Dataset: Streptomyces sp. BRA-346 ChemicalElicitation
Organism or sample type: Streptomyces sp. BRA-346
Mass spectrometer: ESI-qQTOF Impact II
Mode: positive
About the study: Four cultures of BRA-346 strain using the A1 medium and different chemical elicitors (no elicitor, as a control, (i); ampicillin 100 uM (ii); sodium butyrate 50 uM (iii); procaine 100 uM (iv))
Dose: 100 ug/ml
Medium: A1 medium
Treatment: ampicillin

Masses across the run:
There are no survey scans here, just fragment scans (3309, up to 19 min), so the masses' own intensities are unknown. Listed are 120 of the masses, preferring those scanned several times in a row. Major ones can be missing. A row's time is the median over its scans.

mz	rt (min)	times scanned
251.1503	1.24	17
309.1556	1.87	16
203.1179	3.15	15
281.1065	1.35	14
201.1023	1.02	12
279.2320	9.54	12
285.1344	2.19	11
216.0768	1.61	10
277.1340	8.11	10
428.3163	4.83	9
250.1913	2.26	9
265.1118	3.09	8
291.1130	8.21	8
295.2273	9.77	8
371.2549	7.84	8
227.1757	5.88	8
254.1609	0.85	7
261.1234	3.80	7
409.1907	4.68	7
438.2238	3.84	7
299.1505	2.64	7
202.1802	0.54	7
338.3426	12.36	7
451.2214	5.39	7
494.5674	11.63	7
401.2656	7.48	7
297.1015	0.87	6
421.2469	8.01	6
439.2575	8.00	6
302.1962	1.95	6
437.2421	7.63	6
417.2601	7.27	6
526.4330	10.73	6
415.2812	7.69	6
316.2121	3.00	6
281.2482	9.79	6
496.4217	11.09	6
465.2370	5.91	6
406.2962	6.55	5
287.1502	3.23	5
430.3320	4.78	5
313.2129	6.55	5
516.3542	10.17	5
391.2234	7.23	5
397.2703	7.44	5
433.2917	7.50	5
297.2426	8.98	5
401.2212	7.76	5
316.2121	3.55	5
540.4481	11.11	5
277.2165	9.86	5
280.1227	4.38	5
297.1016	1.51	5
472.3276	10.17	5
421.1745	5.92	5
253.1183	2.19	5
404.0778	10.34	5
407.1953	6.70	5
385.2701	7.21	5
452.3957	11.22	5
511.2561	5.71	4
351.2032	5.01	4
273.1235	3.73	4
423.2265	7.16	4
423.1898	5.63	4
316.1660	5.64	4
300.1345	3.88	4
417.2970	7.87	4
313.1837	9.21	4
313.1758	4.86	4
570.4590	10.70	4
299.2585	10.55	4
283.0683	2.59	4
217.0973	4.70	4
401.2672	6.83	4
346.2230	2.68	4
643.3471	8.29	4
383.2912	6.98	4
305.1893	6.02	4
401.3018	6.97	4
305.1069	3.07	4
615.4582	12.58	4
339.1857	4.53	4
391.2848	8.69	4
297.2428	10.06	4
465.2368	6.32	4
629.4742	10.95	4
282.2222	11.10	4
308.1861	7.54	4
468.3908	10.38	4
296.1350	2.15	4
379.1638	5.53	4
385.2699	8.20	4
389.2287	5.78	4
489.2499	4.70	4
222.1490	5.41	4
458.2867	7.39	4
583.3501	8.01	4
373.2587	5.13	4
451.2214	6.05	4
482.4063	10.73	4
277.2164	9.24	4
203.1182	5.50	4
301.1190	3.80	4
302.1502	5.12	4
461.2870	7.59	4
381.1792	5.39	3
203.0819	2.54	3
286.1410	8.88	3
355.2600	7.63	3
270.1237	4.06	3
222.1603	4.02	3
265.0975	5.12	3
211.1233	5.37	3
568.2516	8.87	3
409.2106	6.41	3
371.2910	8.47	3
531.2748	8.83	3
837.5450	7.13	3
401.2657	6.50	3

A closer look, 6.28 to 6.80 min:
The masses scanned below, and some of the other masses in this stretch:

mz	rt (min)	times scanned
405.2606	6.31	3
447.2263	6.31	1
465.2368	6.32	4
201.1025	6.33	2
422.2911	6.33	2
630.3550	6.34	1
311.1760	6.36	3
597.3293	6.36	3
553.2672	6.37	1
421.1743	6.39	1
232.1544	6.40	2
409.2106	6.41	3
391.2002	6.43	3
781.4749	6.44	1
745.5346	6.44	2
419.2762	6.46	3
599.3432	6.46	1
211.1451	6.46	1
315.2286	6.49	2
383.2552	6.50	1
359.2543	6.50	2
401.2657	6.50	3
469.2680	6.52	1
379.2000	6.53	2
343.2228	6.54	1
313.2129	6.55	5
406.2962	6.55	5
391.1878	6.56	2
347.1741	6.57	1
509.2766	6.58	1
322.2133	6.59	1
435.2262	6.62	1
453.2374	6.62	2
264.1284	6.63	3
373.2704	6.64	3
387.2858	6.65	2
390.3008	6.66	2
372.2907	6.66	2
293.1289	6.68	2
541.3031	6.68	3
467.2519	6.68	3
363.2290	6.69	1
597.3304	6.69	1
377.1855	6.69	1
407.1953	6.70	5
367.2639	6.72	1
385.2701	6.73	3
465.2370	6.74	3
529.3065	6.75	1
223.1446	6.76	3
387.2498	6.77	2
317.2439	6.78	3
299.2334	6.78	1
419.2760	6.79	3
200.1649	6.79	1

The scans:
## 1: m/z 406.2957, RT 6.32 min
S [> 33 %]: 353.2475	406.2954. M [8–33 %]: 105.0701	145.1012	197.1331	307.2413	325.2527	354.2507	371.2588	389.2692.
Ion formula C24H40NO4+; adduct and structure open.

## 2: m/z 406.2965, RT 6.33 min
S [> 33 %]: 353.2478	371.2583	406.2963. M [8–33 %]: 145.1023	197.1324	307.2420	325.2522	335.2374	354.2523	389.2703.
Ion formula C24H40NO4+; adduct and structure open.

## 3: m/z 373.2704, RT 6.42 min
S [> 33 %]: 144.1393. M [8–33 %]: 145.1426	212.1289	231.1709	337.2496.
Peaks explained: 212.1289 C11H18NO3+, 144.1393 C8H18NO+. Ion formula C19H37N2O5+; adduct and structure open.

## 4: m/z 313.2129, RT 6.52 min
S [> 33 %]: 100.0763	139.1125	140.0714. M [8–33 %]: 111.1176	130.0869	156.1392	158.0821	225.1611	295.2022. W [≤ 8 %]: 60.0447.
Peaks explained: 140.0714 C7H10NO2+, 139.1125 C9H15O+, 100.0763 C5H10NO+. Ion formula C16H29N2O4+; adduct and structure open.

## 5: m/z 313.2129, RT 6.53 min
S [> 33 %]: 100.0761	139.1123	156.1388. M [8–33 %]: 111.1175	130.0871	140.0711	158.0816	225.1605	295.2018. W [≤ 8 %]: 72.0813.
Ion formula C16H29N2O4+; adduct and structure open.

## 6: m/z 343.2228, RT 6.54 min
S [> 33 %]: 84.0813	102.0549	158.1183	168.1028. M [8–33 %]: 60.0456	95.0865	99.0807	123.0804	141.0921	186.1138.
Ion C17H31N2O5+, likely [M+H]+ of C17H30N2O5; structure open.

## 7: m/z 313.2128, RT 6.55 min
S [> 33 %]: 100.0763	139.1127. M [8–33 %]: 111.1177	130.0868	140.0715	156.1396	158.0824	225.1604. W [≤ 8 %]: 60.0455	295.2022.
Ion formula C16H29N2O4+; adduct and structure open.

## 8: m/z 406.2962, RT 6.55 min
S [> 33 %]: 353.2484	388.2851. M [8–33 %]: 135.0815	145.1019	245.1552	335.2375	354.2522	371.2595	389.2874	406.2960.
Ion formula C24H40NO4+; adduct and structure open. Likely class: Steroids and steroid derivatives.

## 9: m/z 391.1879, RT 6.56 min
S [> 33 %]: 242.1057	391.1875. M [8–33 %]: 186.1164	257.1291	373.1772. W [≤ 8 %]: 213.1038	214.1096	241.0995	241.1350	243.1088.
Neutral losses: H2O to 373.1772.

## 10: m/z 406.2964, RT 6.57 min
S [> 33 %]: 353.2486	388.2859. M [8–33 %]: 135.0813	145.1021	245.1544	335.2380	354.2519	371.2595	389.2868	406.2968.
Ion formula C24H40NO4+; adduct and structure open.

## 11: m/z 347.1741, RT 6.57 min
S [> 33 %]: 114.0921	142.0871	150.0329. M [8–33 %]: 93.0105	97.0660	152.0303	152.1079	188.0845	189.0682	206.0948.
Fragments with one fitting formula: 152.1079 C9H14NO+, 142.0871 C7H12NO2+, 114.0921 C6H12NO+, 97.0660 C6H9O+.

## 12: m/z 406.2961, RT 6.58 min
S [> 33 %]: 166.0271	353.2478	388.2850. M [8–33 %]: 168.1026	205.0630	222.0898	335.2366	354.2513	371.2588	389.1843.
Fragments: 388.2850 C24H38NO3+, 371.2588 C24H35O3+, 353.2478 C24H33O2+. Ion formula C24H40NO4+; adduct and structure open. Likely class: Steroids and steroid derivatives.

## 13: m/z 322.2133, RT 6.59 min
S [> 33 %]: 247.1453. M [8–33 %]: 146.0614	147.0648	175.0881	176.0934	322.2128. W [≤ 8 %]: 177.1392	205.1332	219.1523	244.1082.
Assigned product ions: 247.1453 C14H19N2O2+, 177.1392 C11H17N2+, 175.0881 C10H11N2O+, 146.0614 C9H8NO+. Ion formula probably C17H28N3O3+.

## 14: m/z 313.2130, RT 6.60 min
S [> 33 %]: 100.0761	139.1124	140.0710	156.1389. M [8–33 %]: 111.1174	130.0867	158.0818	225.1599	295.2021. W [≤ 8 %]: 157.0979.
Ion formula C16H29N2O4+; adduct and structure open.

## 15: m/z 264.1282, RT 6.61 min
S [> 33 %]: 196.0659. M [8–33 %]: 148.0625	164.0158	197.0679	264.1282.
Ion C12H18N5S+, likely [M+H]+ of C12H17N5S; structure open.
Candidates for C12H17N5S [M+H]+, with the chance of each:
CSc1nc(NCC=C(C)C)c2ncn(C)c2n1 0.48
CSc1nc(NCC=C(C)C)c2c(ncn2C)n1 0.05
CSc1nc(NCC=C(C)C)c2n[nH]c(C)c2n1 0.03
CSc1nc(NCC=C(C)C)c2[nH]c(C)nc2n1 (in silico) 0.03
not listed 0.41

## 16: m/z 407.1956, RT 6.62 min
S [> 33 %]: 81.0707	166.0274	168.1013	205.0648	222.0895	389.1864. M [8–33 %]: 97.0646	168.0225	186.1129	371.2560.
Ranked ion formulas (unconfirmed): C16H31N4O6S+, score 0.09. Neutral losses: H2O to 389.1864. Fragments with one fitting formula: 81.0707 C6H9+.

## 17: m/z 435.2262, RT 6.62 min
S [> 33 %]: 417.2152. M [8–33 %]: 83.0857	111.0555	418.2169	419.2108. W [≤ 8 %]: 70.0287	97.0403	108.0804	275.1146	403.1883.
Ranked ion formulas (unconfirmed): C24H32N2NaO4+, score 0.16. Fragments with one fitting formula: 111.0555 C5H7N2O+, 97.0403 C4H5N2O+, 83.0857 C6H11+.

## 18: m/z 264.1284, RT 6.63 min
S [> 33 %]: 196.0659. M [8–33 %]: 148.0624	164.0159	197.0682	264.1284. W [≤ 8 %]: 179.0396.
Fragment formulas: 196.0659 C7H10N5S+, 179.0396 C7H7N4S+, 148.0624 C6H6N5+. Ion C12H18N5S+, likely [M+H]+ of C12H17N5S; structure open.
Candidates for C12H17N5S [M+H]+, with the chance of each:
CSc1nc(NCC=C(C)C)c2ncn(C)c2n1 0.48
CSc1nc(NCC=C(C)C)c2c(ncn2C)n1 0.05
CSc1nc(NCC=C(C)C)c2n[nH]c(C)c2n1 0.03
CSc1nc(NCC=C(C)C)c2[nH]c(C)nc2n1 (in silico) 0.03
not listed 0.41

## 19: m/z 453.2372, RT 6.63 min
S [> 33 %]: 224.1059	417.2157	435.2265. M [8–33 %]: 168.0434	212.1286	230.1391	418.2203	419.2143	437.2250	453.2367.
Neutral losses: H2O to 435.2265, 2 H2O to 417.2157.

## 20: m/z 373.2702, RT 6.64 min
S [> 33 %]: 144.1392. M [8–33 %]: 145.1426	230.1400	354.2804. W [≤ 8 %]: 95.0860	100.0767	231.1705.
Peaks explained: 231.1705 C11H23N2O3+, 230.1400 C11H20NO4+, 144.1392 C8H18NO+, 100.0767 C5H10NO+. Ion C19H37N2O5+, likely [M+H]+ of C19H36N2O5; structure open.

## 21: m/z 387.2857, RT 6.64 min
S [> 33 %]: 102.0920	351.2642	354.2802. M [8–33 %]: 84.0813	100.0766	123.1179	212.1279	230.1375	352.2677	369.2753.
Ion C20H39N2O5+, likely [M+H]+ of C20H38N2O5; structure open.

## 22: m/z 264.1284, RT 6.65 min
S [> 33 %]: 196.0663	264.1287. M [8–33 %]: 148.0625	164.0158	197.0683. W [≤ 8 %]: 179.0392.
Ion C12H18N5S+, likely [M+H]+ of C12H17N5S; structure open. Likely class: Imidazopyrimidines.
Candidates for C12H17N5S [M+H]+, with the chance of each:
CSc1nc(NCC=C(C)C)c2ncn(C)c2n1 0.48
CSc1nc(NCC=C(C)C)c2c(ncn2C)n1 0.05
CSc1nc(NCC=C(C)C)c2n[nH]c(C)c2n1 0.03
CSc1nc(NCC=C(C)C)c2[nH]c(C)nc2n1 (in silico) 0.03
not listed 0.41

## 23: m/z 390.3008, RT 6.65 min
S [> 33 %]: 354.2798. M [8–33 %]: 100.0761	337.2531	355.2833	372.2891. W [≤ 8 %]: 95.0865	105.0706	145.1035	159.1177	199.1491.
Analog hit: cholic acid | CC(CCC(=O)O)C1CCC2C3C(O)CC4CC(O)CCC4(C)C3CC(O)C12C | [M+H-H2O]+ | delta -0.9840 | +HN -O. Ion formula C24H40NO3+. Reads as O replaced by NH (such as acid to amide). The link is tentative.

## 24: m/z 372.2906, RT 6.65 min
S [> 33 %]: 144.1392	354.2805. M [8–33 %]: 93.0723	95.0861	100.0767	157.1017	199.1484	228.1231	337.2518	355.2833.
Ion formula C24H38NO2+; adduct and structure open.

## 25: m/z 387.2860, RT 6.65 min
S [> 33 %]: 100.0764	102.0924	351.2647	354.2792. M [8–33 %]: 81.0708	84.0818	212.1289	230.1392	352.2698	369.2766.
Ion C20H39N2O5+, likely [M+H]+ of C20H38N2O5; structure open. Likely class: Carboxylic acids and derivatives.

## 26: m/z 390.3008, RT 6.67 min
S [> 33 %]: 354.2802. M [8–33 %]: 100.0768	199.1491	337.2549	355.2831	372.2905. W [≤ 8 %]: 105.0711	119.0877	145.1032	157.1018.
Ion formula C24H40NO3+; adduct and structure open. Likely class: Steroids and steroid derivatives.
Candidates, with the chance of each:
CC(CCC(N)=O)C1CCC2C3C(O)CC4CC(O)CCC4(C)C3CC(O)C12C as [M+H-H2O]+ 0.26
CC(CCC(N)=O)C1CCC2=C3CCC4CC(O)CCC4(C)C3CC(O)C21C as [M+H]+ 0.07
CC(CCC(N)=O)C1CCC2C3C(=O)CC4CC(O)CCC4(C)C3CCC12C as [M+H]+ 0.04
not listed 0.63

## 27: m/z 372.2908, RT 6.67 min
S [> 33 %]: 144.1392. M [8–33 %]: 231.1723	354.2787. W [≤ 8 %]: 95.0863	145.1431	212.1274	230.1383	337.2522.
Ion formula C24H38NO2+; adduct and structure open. This scan alone may not settle the call.

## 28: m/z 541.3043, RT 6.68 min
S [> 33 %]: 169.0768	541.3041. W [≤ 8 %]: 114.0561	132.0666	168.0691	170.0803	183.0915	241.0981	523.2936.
Fragments with one fitting formula: 132.0666 C5H10NO3+, 114.0561 C5H8NO2+.

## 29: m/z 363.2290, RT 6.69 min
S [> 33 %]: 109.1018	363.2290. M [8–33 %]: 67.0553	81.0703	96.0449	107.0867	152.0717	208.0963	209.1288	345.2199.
Assigned product ions: 209.1288 C11H17N2O2+, 109.1018 C8H13+, 96.0449 C5H6NO+, 67.0553 C5H7+. Ion formula probably C20H31N2O4+.

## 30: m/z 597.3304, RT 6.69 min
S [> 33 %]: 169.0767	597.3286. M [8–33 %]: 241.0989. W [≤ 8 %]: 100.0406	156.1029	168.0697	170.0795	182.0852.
Fragments with one fitting formula: 156.1029 C8H14NO2+, 100.0406 C4H6NO2+.

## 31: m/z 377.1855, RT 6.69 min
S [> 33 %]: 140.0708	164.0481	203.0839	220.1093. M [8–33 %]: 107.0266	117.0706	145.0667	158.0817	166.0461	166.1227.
Fragments with one fitting formula: 117.0706 C9H9+.

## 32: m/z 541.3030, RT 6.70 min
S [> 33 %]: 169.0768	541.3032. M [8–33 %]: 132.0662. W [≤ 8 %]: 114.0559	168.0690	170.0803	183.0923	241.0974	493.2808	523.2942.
Ranked ion formulas (unconfirmed): C29H41N4O6+, score 0.26. Fragments with one fitting formula: 132.0662 C5H10NO3+.

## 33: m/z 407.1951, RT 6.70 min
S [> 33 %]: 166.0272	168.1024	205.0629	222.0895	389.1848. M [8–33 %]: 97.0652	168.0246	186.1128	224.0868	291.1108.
Neutral losses: H2O to 389.1848. Fragments with one fitting formula: 97.0652 C6H9O+.

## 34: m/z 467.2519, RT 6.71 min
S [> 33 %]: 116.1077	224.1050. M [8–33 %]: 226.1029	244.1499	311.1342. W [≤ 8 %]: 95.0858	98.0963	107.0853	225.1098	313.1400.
Fragments with one fitting formula: 116.1077 C6H14NO+, 107.0853 C8H11+, 98.0963 C6H12N+, 95.0858 C7H11+.

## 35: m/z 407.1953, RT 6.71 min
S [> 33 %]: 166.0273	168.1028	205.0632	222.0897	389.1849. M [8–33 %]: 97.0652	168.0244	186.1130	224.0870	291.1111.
Neutral losses: H2O to 389.1849. Fragments with one fitting formula: 97.0652 C6H9O+.

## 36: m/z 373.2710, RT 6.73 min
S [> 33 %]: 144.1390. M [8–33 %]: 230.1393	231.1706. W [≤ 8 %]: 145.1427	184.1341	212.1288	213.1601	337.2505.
Assigned ions: 230.1393 C11H20NO4+, 144.1390 C8H18NO+. Ion C19H37N2O5+, likely [M+H]+ of C19H36N2O5; structure open.

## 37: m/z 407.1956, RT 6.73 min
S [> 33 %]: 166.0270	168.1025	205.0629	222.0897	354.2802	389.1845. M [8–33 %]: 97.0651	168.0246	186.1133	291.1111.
Not annotated.

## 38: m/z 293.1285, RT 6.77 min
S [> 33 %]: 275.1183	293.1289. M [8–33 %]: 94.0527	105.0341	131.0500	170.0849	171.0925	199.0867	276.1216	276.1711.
Ion C18H17N2O2+, likely [M+H]+ of C18H16N2O2; structure open.

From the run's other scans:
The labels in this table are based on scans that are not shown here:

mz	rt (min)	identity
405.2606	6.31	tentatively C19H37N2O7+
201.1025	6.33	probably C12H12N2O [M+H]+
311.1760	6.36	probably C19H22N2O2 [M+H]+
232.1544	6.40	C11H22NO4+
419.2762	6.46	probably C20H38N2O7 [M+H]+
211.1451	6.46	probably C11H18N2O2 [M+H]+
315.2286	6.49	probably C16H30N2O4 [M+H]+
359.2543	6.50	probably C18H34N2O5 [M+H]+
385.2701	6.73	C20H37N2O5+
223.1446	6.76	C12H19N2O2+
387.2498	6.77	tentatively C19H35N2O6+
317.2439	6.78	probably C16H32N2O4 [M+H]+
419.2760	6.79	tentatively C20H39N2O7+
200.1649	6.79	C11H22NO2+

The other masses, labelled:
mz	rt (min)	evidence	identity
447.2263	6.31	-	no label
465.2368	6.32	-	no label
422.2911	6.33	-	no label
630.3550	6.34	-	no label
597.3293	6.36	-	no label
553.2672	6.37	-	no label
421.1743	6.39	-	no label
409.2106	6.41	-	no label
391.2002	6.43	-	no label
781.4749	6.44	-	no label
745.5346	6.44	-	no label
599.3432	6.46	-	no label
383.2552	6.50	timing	probably [M+H-2H2O]+ of the molecule that gives 419.2762 (C20H38N2O7)
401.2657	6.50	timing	probably [M+H-H2O]+ of the molecule that gives 419.2762 (C20H38N2O7)
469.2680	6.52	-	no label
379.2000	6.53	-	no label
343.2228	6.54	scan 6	probably C17H30N2O5 [M+H]+
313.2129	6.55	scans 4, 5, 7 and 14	C16H29N2O4+
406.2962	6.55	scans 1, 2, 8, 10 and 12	C24H40NO4+
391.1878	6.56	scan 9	no label
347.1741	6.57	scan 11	no label
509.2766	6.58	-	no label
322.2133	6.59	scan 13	tentatively C17H28N3O3+
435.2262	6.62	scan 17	no label
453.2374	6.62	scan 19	no label
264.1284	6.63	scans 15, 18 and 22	probably C12H17N5S [M+H]+
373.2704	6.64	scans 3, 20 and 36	probably C19H36N2O5 [M+H]+
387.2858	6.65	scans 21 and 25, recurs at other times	probably C20H38N2O5 [M+H]+ (perhaps background, or a peak's tail)
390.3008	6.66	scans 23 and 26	C24H40NO3+
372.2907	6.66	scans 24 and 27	C24H38NO2+
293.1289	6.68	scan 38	probably C18H16N2O2 [M+H]+
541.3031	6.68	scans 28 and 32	no label
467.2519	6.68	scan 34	no label
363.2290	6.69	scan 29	tentatively C20H31N2O4+
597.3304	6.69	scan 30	no label
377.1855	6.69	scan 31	no label
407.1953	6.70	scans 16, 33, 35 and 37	no label
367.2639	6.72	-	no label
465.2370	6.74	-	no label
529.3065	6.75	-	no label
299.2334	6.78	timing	probably [M+H-H2O]+ of the molecule that gives 317.2439 (C16H32N2O4)

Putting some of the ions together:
- At 6.46 min, 3 masses probably come from one molecule, C20H38N2O7: 419.2762 [M+H]+, 401.2657 [M+H-H2O]+ and 383.2552 [M+H-2H2O]+.
- At 6.78 min, 2 masses probably come from one molecule, C16H32N2O4: 317.2439 [M+H]+ and 299.2334 [M+H-H2O]+.